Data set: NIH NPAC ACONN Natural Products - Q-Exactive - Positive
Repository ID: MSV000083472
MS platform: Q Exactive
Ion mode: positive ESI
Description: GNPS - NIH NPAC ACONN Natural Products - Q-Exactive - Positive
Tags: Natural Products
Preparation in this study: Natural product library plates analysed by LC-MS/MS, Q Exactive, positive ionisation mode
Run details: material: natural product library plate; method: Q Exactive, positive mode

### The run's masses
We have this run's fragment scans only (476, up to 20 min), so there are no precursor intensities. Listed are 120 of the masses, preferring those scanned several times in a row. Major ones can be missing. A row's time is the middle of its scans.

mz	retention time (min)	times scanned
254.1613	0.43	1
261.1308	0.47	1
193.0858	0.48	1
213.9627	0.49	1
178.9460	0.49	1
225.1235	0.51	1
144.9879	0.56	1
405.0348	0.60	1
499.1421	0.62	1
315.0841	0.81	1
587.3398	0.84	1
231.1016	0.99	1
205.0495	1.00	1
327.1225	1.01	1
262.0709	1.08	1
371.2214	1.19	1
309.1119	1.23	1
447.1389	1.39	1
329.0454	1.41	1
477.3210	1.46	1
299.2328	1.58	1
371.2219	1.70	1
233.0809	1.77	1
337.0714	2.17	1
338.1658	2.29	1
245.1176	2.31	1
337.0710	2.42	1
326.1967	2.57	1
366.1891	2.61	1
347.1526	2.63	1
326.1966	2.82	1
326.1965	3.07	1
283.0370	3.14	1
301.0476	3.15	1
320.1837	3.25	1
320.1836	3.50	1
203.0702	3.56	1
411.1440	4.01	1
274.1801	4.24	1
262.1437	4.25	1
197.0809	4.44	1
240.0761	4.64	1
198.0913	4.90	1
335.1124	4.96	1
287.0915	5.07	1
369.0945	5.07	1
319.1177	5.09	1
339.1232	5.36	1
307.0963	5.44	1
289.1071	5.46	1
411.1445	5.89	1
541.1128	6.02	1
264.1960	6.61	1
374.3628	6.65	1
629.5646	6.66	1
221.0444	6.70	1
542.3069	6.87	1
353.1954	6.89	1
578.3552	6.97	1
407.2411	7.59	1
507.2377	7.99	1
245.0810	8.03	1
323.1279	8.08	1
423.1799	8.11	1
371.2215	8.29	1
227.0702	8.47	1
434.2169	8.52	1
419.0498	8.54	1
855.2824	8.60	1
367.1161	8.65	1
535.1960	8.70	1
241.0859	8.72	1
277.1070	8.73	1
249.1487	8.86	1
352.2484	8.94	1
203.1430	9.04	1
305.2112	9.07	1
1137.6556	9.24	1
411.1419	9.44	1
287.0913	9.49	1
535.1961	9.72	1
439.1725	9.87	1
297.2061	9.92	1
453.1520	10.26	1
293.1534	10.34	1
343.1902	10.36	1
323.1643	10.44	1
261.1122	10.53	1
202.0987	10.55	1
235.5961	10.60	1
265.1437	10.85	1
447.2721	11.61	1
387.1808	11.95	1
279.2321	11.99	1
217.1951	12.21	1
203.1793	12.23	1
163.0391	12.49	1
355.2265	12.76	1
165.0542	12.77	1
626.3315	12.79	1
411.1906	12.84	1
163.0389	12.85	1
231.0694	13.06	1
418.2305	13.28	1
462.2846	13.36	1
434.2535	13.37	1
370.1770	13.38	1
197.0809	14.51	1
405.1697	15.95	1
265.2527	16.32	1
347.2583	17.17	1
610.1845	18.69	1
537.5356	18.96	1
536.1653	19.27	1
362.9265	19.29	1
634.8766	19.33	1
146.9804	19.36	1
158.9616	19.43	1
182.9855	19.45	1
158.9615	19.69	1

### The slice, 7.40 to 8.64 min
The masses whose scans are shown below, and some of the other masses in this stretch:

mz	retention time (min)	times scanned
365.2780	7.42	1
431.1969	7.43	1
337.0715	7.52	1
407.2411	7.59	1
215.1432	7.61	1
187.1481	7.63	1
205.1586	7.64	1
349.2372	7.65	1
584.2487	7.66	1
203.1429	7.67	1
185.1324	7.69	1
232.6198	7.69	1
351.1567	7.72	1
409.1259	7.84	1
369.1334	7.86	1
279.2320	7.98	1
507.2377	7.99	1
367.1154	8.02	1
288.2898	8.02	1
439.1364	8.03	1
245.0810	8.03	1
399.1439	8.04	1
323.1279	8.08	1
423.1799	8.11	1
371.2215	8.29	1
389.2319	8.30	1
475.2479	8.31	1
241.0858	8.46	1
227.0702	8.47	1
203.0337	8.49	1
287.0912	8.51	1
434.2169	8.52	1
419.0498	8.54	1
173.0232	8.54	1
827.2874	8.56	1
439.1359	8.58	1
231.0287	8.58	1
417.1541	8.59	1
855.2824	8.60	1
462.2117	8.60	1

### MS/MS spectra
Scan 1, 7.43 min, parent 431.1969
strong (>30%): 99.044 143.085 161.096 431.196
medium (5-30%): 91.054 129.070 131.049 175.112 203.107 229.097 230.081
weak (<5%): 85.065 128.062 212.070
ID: Tentative formulas, best first: C26H27N2O4+, score 0.70. If right, neutral C26H26N2O4, [M+H]+. Under C26H27N2O4+: fragment formulas: 230.081 C13H12NO3+, 229.097 C13H13N2O2+, 212.070 C13H10NO2+, 203.107 C13H15O2+, 175.112 C12H15O+, 161.096 C11H13O+, 143.085 C11H11+, 131.049 C9H7O+, 129.070 C10H9+, 99.044 C5H7O2+, 91.054 C7H7+, 85.065 C5H9O+.

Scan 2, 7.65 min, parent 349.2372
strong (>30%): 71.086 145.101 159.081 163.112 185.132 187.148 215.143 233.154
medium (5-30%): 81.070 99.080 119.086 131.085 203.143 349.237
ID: Ion formula C21H33O4+; adduct and structure open. (p = 0.99).
Peak formulas, by exact mass: 349.237 C21H33O4+ precursor; 233.154 C15H21O2+; 215.143 C15H19O+; 203.143 C14H19O+; 187.148 C14H19+; 185.132 C14H17+; 163.112 C11H15O+; 159.081 C11H11O+; 145.101 C11H13+; 131.085 C10H11+; 119.086 C9H11+; 99.080 C6H11O+; 81.070 C6H9+; 71.086 C5H11+

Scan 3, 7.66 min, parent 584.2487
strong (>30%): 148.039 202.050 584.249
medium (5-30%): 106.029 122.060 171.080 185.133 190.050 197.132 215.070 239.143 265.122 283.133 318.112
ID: Neutral formula C31H37NO10 ([M+H]+); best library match Pyripyropene A, SMILES O=c1oc(-c2cccnc2)cc2c1C(O)C1C3(C)CCC(OC(C)=O)C(C)(COC(C)=O)C3CC(OC(C)=O)C1(C)O2. Compound class: Lipids and lipid-like molecules / Steroids and steroid derivatives.
Peak formulas, by exact mass: 584.249 C31H38NO10+ precursor; 318.112 C20H16NO3+; 283.133 C18H19O3+; 265.122 C18H17O2+; 239.143 C17H19O+; 215.070 C13H11O3+; 202.050 C11H8NO3+; 197.132 C15H17+; 190.050 C10H8NO3+; 185.133 C14H17+; 171.080 C12H11O+; 148.039 C8H6NO2+; 122.060 C7H8NO+; 106.029 C6H4NO+

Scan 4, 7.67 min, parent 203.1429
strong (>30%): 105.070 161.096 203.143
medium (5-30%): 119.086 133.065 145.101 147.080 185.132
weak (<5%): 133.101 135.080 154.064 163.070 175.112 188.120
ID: Ion formula C14H19O+; adduct and structure open. (p = 0.98).
Peak formulas, by exact mass: 203.143 C14H19O+ precursor; 185.132 C14H17+ (loss of H2O); 175.112 C12H15O+ (loss of C2H4); 161.096 C11H13O+ (loss of C3H6); 147.080 C10H11O+ (loss of C4H8); 145.101 C11H13+ (loss of C3H6O); 135.080 C9H11O+ (loss of C5H8); 133.101 C10H13+ (loss of C4H6O); 133.065 C9H9O+ (loss of C5H10); 119.086 C9H11+ (loss of C5H8O); 105.070 C8H9+ (loss of C6H10O)

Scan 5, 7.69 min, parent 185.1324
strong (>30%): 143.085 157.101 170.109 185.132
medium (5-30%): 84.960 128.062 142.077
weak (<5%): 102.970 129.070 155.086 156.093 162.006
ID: Ion formula C14H17+; adduct and structure open. Possibly formed in the source. (p = 1.00).
Peak formulas, by exact mass: 185.132 C14H17+ precursor; 170.109 C13H14+•; 157.101 C12H13+ (loss of C2H4); 156.093 C12H12+•; 155.086 C12H11+ (loss of C2H6); 143.085 C11H11+ (loss of C3H6); 142.077 C11H10+•; 129.070 C10H9+ (loss of C4H8); 128.062 C10H8+•

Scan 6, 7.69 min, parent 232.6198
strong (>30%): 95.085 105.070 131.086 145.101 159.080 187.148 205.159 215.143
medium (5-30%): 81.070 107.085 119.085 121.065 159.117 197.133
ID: Unassigned.

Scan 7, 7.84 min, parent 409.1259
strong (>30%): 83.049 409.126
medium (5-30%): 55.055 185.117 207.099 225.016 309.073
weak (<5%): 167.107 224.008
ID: Level 2: [3-hydroxy-3-methyl-1-(7-oxofuro[3,2-g]chromen-9-yl)oxybutan-2-yl] (Z)-2-methylbut-2-enoate | C21H22O7 | [M+Na]+ | CC=C(C)C(=O)OC(COc1c2occc2cc2ccc(=O)oc12)C(C)(C)O Ambiguous: [3-hydroxy-2-methyl-4-(7-oxofuro[3,2-g]chromen-9-yl)oxybutan-2-yl] (Z)-2-methylbut-2-enoate (CC=C(C)C(=O)OC(C)(C)C(O)COc1c2occc2cc2ccc(=O)oc12) fits too.
Peak formulas, by exact mass: 409.126 C21H22NaO7+ precursor; 309.073 C16H14NaO5+; 225.016 C11H6NaO4+; 207.099 C10H16NaO3+; 185.117 C10H17O3+; 167.107 C10H15O2+; 83.049 C5H7O+; 55.055 C4H7+

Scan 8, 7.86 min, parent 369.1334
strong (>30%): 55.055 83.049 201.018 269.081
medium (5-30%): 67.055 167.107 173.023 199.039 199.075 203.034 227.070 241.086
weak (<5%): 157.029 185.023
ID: Likely CC=C(C)C(=O)OC(COc1c2occc2cc2ccc(=O)oc12)C(C)(C)O or a close isomer (C21H22O7, [M+H-H2O]+). (p = 0.74). Class: Coumarins and derivatives.
Peak formulas, by exact mass: 269.081 C16H13O4+; 241.086 C15H13O3+; 227.070 C14H11O3+; 203.034 C11H7O4+; 199.075 C13H11O2+; 199.039 C12H7O3+; 167.107 C10H15O2+; 83.049 C5H7O+; 67.055 C5H7+; 55.055 C4H7+

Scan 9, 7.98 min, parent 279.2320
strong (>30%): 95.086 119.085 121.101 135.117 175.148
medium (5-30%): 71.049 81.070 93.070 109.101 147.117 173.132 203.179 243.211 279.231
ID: Ion formula C18H31O2+; adduct and structure open. (p = 1.00).
Peak formulas, by exact mass: 279.231 C18H31O2+ precursor; 243.211 C18H27+ (loss of 2 H2O); 203.179 C15H23+ (loss of C3H8O2); 175.148 C13H19+; 147.117 C11H15+; 135.117 C10H15+; 121.101 C9H13+; 119.085 C9H11+; 109.101 C8H13+; 95.086 C7H11+; 93.070 C7H9+; 81.070 C6H9+; 71.049 C4H7O+

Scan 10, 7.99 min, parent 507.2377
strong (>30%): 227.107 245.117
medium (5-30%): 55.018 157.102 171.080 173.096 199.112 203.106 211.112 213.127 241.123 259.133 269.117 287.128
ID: Tentative composition C30H35O7+. (p = 0.80).
Peak formulas, by exact mass: 287.128 C17H19O4+; 269.117 C17H17O3+; 259.133 C16H19O3+; 245.117 C15H17O3+; 241.123 C16H17O2+; 227.107 C15H15O2+; 213.127 C15H17O+; 211.112 C15H15O+; 203.106 C13H15O2+; 199.112 C14H15O+; 173.096 C12H13O+; 171.080 C12H11O+; 157.102 C12H13+; 55.018 C3H3O+

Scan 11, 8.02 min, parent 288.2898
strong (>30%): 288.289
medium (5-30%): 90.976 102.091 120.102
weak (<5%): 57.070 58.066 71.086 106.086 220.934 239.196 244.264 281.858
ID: Ion C17H38NO2+, likely [M]+ of C17H38NO2; structure open. (p = 0.82).
Chance of each structure for C17H38NO2 [M]+: dodecyl-bis(2-hydroxyethyl)-methylazanium, CCCCCCCCCCCC[N+](C)(CCO)CCO 0.50; 2,3-dihydroxypropyl-dodecyl-dimethylazanium, CCCCCCCCCCCC[N+](C)(C)CC(O)CO 0.06; something else 0.44
Peak formulas, by exact mass: 288.289 C17H38NO2+ precursor; 244.264 C15H34NO+ (loss of C2H4O); 120.102 C5H14NO2+; 106.086 C4H12NO2+; 102.091 C5H12NO+; 71.086 C5H11+; 58.066 C3H8N+; 57.070 C4H9+

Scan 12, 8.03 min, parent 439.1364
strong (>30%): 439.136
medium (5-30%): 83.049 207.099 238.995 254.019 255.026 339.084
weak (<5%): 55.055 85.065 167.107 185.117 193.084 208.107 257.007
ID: Ion C22H24NaO8+, likely [M+Na]+ of C22H24O8; structure open. (p = 0.99). Class: Coumarins and derivatives.
Chance of each structure for C22H24O8 [M+Na]+: CC=C(C)C(=O)OC(COc1c2occc2c(OC)c2ccc(=O)oc12)C(C)(C)O 0.27; 7H-Furo[3,2-g][1]benzopyran, 2-butenoic acid deriv., CC=C(C)C(=O)OC(COc1c2ccoc2c(OC)c2oc(=O)ccc12)C(C)(C)O 0.25; something else 0.48
Peak formulas, by exact mass: 439.136 C22H24NaO8+ precursor; 339.084 C17H16NaO6+; 255.026 C12H8NaO5+; 254.019 C12H7NaO5+•; 207.099 C10H16NaO3+; 193.084 C9H14NaO3+; 185.117 C10H17O3+; 167.107 C10H15O2+; 85.065 C5H9O+; 83.049 C5H7O+; 55.055 C4H7+

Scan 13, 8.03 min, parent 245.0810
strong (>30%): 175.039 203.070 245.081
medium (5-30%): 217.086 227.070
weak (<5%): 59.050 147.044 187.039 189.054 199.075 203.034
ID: Ion C14H13O4+, likely [M+H]+ of C14H12O4; structure open. (p = 0.71).
Peak formulas, by exact mass: 245.081 C14H13O4+ precursor; 227.070 C14H11O3+ (loss of H2O); 217.086 C13H13O3+ (loss of CO); 203.070 C12H11O3+ (loss of C2H2O); 203.034 C11H7O4+ (loss of C3H6); 187.039 C11H7O3+ (loss of C3H6O); 175.039 C10H7O3+ (loss of C4H6O); 59.050 C3H7O+

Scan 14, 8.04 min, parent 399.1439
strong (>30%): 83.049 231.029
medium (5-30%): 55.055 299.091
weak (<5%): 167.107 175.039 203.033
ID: Ion formula C22H23O7+; adduct and structure open. (p = 0.99).
Chance of each structure: CC=C(C)C(=O)OC(COc1c2occc2c(OC)c2ccc(=O)oc12)C(C)(C)O as [M+H-H2O]+ 0.21; 7H-Furo[3,2-g][1]benzopyran, 2-butenoic acid deriv., CC=C(C)C(=O)OC(COc1c2ccoc2c(OC)c2oc(=O)ccc12)C(C)(C)O as [M+H-H2O]+ 0.12; C=C(C)C(COc1c2occc2c(OC)c2ccc(=O)oc12)OC(=O)C(C)=CC as [M+H]+ (in silico) 0.05; something else 0.62
Peak formulas, by exact mass: 299.091 C17H15O5+; 231.029 C12H7O5+; 175.039 C10H7O3+; 167.107 C10H15O2+; 83.049 C5H7O+; 55.055 C4H7+

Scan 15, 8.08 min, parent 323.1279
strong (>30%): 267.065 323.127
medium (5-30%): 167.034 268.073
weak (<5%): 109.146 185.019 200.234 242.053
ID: [M+H]+ of C20H18O4: Licoflavone A, CC(C)=CCc1cc2c(=O)cc(-c3ccc(O)cc3)oc2cc1O, or an isomer much like it. (p = 0.97).
Peak formulas, by exact mass: 323.127 C20H19O4+ precursor; 267.065 C16H11O4+ (loss of C4H8); 167.034 C8H7O4+

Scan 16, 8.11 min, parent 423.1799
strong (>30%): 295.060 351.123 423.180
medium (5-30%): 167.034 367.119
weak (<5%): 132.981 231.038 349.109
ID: Ion C25H27O6+, likely [M+H]+ of C25H26O6; structure open. (p = 0.83).
Peak formulas, by exact mass: 423.180 C25H27O6+ precursor; 367.119 C21H19O6+ (loss of C4H8); 351.123 C21H19O5+ (loss of C4H8O); 295.060 C17H11O5+; 167.034 C8H7O4+

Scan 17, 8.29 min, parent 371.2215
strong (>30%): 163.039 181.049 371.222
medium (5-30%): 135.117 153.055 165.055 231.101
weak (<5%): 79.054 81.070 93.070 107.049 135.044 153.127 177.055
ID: Ion formula C23H31O4+; adduct and structure open. (p = 1.00). Class: Prenol lipids.
Peak formulas, by exact mass: 371.222 C23H31O4+ precursor; 231.101 C14H15O3+; 181.049 C9H9O4+; 177.055 C10H9O3+; 165.055 C9H9O3+; 163.039 C9H7O3+; 153.127 C10H17O+; 153.055 C8H9O3+; 135.117 C10H15+; 135.044 C8H7O2+; 107.049 C7H7O+; 93.070 C7H9+; 81.070 C6H9+; 79.054 C6H7+

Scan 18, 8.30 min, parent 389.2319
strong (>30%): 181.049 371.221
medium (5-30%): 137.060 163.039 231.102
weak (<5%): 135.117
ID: Ion formula C23H33O5+; adduct and structure open. (p = 1.00).
Peak formulas, by exact mass: 371.221 C23H31O4+ (loss of H2O); 231.102 C14H15O3+; 181.049 C9H9O4+; 163.039 C9H7O3+; 137.060 C8H9O2+

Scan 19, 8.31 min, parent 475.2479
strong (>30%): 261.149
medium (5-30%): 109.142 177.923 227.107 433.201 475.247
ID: Tentative formulas, best first: C30H35O5+, score 0.60. If right, neutral C30H34O5, [M+H]+. Under C30H35O5+: assigned ions: 433.201 C27H29O5+, 261.149 C16H21O3+, 227.107 C15H15O2+.

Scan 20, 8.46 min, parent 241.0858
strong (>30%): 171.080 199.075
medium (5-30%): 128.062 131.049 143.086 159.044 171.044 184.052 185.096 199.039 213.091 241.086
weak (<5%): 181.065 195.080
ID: Ion formula C15H13O3+; adduct and structure open. (p = 0.99).
Peak formulas, by exact mass: 241.086 C15H13O3+ precursor; 213.091 C14H13O2+ (loss of CO); 199.075 C13H11O2+ (loss of C2H2O); 199.039 C12H7O3+ (loss of C3H6); 195.080 C14H11O+ (loss of CH2O2); 185.096 C13H13O+ (loss of C2O2); 184.052 C12H8O2+•; 181.065 C13H9O+ (loss of C2H4O2); 171.080 C12H11O+ (loss of C3H2O2); 171.044 C11H7O2+ (loss of C4H6O); 159.044 C10H7O2+ (loss of C5H6O); 143.086 C11H11+ (loss of C4H2O3); 131.049 C9H7O+

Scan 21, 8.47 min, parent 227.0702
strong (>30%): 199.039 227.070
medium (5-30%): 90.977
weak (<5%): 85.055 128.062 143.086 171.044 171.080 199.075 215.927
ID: Ion C14H11O3+, likely [M+H]+ of C14H10O3; structure open. (p = 0.74).
Peak formulas, by exact mass: 227.070 C14H11O3+ precursor; 199.075 C13H11O2+ (loss of CO); 199.039 C12H7O3+ (loss of C2H4); 171.080 C12H11O+ (loss of C2O2); 171.044 C11H7O2+ (loss of C3H4O); 143.086 C11H11+ (loss of C3O3)

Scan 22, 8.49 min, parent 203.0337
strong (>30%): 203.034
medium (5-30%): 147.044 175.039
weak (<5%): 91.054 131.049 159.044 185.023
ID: Ion formula C11H7O4+; adduct and structure open. (p = 0.99). Class: Coumarins and derivatives.
Peak formulas, by exact mass: 203.034 C11H7O4+ precursor; 175.039 C10H7O3+ (loss of CO); 159.044 C10H7O2+ (loss of CO2); 147.044 C9H7O2+ (loss of C2O2); 131.049 C9H7O+ (loss of C2O3)

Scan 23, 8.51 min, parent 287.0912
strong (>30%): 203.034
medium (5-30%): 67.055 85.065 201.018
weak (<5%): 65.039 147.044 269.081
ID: Ion C16H15O5+, likely [M+H]+ of C16H14O5; structure open. (p = 0.96). Class: Coumarins and derivatives.
Chance of each structure: Heraclenin, CC1(C)OC1COc1c2occc2cc2ccc(=O)oc12 as [M+H]+ 0.27; HY-N3480, C=C(C)C(O)COc1c2occc2cc2ccc(=O)oc12 as [M+H]+ 0.07; Heraclenol, CC(C)(O)C(O)COc1c2occc2cc2ccc(=O)oc12 as [M+H-H2O]+ 0.05; something else 0.61
Peak formulas, by exact mass: 203.034 C11H7O4+ (loss of C5H8O); 85.065 C5H9O+; 67.055 C5H7+; 65.039 C5H5+

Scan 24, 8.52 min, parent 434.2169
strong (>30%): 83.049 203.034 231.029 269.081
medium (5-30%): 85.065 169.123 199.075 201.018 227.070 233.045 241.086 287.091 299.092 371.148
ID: Ion C23H32NO7+, likely [M+NH4]+ of C23H28O7; structure open. (p = 0.99). Class: Coumarins and derivatives.
Chance of each structure for C23H28O7 [M+NH4]+: CCOC(C)(C)C(COc1c2occc2cc2ccc(=O)oc12)OC(=O)CC(C)C (in silico) 0.16; something else 0.84
Peak formulas, by exact mass: 371.148 C21H23O6+; 287.091 C16H15O5+; 241.086 C15H13O3+; 233.045 C12H9O5+; 231.029 C12H7O5+; 227.070 C14H11O3+; 203.034 C11H7O4+; 199.075 C13H11O2+; 169.123 C10H17O2+; 85.065 C5H9O+; 83.049 C5H7O+

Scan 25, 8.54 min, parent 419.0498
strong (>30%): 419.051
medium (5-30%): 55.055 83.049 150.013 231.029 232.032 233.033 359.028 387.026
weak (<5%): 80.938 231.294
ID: Precursor loses C2H4O2 to 359.028. Small ions: 83.049 C5H7O+, 55.055 C4H7+. Tentative formulas, best first: C13H15N4O10S+, score 0.17.

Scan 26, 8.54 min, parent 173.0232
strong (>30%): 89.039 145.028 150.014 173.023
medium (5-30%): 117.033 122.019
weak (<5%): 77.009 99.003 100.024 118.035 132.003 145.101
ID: Ion formula C10H5O3+; adduct and structure open. (p = 0.98).
Chance of each structure for C10H4O3 [M+H]+: O=c1oc(=O)c2c3ccccc3c1=2 0.08; naphtho[1,2-b]oxirene-2,3-dione, O=c1c2oc=2c2ccccc2c1=O 0.07; something else 0.85
Peak formulas, by exact mass: 173.023 C10H5O3+ precursor; 145.028 C9H5O2+ (loss of CO); 117.033 C8H5O+ (loss of C2O2); 89.039 C7H5+ (loss of C3O3)

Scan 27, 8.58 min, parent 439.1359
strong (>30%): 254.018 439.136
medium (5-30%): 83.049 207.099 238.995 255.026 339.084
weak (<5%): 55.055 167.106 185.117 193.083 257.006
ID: Ion formula C22H24NaO8+; adduct and structure open. (p = 1.00). Class: Coumarins and derivatives.
Peak formulas, by exact mass: 439.136 C22H24NaO8+ precursor; 339.084 C17H16NaO6+; 255.026 C12H8NaO5+; 254.018 C12H7NaO5+•; 207.099 C10H16NaO3+; 193.083 C9H14NaO3+; 185.117 C10H17O3+; 83.049 C5H7O+; 55.055 C4H7+

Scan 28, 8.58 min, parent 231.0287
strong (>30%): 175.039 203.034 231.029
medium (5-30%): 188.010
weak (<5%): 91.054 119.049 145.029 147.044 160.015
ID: Ion formula C12H7O5+; adduct and structure open. Possibly formed in the source. (p = 1.00).
Peak formulas, by exact mass: 231.029 C12H7O5+ precursor; 203.034 C11H7O4+ (loss of CO); 175.039 C10H7O3+ (loss of C2O2); 147.044 C9H7O2+ (loss of C3O3); 145.029 C9H5O2+ (loss of C3H2O3)

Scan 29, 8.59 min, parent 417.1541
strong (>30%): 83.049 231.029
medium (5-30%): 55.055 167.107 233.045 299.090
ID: [M+H]+ of [3-hydroxy-1-(4-methoxy-7-oxofuro[3,2-g]chromen-9-yl)oxy-3-methylbutan-2-yl] (E)-2-methylbut-2-enoate (C22H24O8); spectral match. CC=C(C)C(=O)OC(COc1c2occc2c(OC)c2ccc(=O)oc12)C(C)(C)O. (Coumarins and derivatives).
Peak formulas, by exact mass: 299.090 C17H15O5+; 233.045 C12H9O5+ from *Oc1c2occc2c(OC)c2ccc(=O)oc12; 231.029 C12H7O5+ from *Oc1c2occc2c(OC)c2ccc(=O)oc12; 167.107 C10H15O2+; 83.049 C5H7O+ from *C(=O)C(C)=CC; 55.055 C4H7+ from *C(C)=CC

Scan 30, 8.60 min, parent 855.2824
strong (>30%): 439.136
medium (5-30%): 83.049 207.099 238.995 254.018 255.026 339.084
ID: Elutes with scan 29, and together they fit one molecule, C22H24O8, as [M+H]+ there and [2M+Na]+ here. The ion is then C44H48NaO16+.
Peak formulas, by exact mass: 439.136 C22H24NaO8+; 339.084 C17H16NaO6+; 255.026 C12H8NaO5+; 254.018 C12H7NaO5+•; 207.099 C10H16NaO3+; 83.049 C5H7O+

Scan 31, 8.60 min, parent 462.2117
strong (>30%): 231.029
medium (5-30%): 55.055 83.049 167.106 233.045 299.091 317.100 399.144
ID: Ion C24H32NO8+, likely [M+NH4]+ of C24H28O8; structure open. (p = 0.99).
Chance of each structure for C24H28O8 [M+NH4]+: CC=C(C)C(=O)OC(COc1c2occc2c(OC)c2ccc(=O)oc12)C(C)(C)OCC (in silico) 0.20; something else 0.80
Peak formulas, by exact mass: 399.144 C22H23O7+; 299.091 C17H15O5+; 233.045 C12H9O5+; 231.029 C12H7O5+; 167.106 C10H15O2+; 83.049 C5H7O+; 55.055 C4H7+

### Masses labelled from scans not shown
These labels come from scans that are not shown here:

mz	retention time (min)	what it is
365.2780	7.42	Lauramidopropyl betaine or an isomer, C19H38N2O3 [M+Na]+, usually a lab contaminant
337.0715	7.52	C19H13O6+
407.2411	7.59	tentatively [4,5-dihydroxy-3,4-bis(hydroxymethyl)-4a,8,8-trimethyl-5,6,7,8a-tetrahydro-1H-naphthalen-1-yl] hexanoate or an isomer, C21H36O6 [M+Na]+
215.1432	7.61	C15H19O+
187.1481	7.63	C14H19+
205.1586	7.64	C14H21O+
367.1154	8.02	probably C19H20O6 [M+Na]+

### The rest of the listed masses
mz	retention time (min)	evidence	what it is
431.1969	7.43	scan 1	unlabelled
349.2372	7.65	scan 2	C21H33O4+
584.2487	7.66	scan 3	putatively Pyripyropene A, C31H37NO10 [M+H]+
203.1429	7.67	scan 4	C14H19O+
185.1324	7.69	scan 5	C14H17+
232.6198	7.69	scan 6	unlabelled
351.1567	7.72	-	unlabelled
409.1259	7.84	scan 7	putatively [3-hydroxy-3-methyl-1-(7-oxofuro[3,2-g]chromen-9-yl)oxybutan-2-yl] (Z)-2-methylbut-2-enoate or an isomer, C21H22O7 [M+Na]+
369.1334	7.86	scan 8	likely CC=C(C)C(=O)OC(COc1c2occc2cc2ccc(=O)oc12)C(C)(C)O or an isomer, C21H22O7 [M+H-H2O]+
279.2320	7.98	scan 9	C18H31O2+
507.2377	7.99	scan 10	tentatively C30H35O7+
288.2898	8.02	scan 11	probably C17H38NO2 [M]+
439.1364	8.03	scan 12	probably C22H24O8 [M+Na]+
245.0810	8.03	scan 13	probably C14H12O4 [M+H]+
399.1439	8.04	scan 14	C22H23O7+
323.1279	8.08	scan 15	Licoflavone A or an isomer, C20H18O4 [M+H]+
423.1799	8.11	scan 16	probably C25H26O6 [M+H]+
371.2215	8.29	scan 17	C23H31O4+
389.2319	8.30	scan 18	C23H33O5+
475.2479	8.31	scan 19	unlabelled
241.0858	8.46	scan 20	C15H13O3+
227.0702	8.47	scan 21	probably C14H10O3 [M+H]+
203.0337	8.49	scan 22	C11H7O4+
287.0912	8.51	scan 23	probably C16H14O5 [M+H]+
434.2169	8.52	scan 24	probably C23H28O7 [M+NH4]+
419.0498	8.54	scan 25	unlabelled
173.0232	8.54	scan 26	C10H5O3+
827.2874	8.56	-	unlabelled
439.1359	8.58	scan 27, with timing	probably [M+Na]+ of the molecule that gives 417.1541 (C22H24O8)
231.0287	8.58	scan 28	C12H7O5+
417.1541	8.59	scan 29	putatively [3-hydroxy-1-(4-methoxy-7-oxofuro[3,2-g]chromen-9-yl)oxy-3-methylbutan-2-yl] (E)-2-methylbut-2-enoate, C22H24O8 [M+H]+
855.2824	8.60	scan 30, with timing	probably [2M+Na]+ of the molecule that gives 417.1541 (C22H24O8)
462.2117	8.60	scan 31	probably C24H28O8 [M+NH4]+

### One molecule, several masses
- At 8.59 min, 3 masses probably come from one molecule, putatively [3-hydroxy-1-(4-methoxy-7-oxofuro[3,2-g]chromen-9-yl)oxy-3-methylbutan-2-yl] (E)-2-methylbut-2-enoate (C22H24O8): 417.1541 [M+H]+, 439.1359 [M+Na]+ and 855.2824 [2M+Na]+.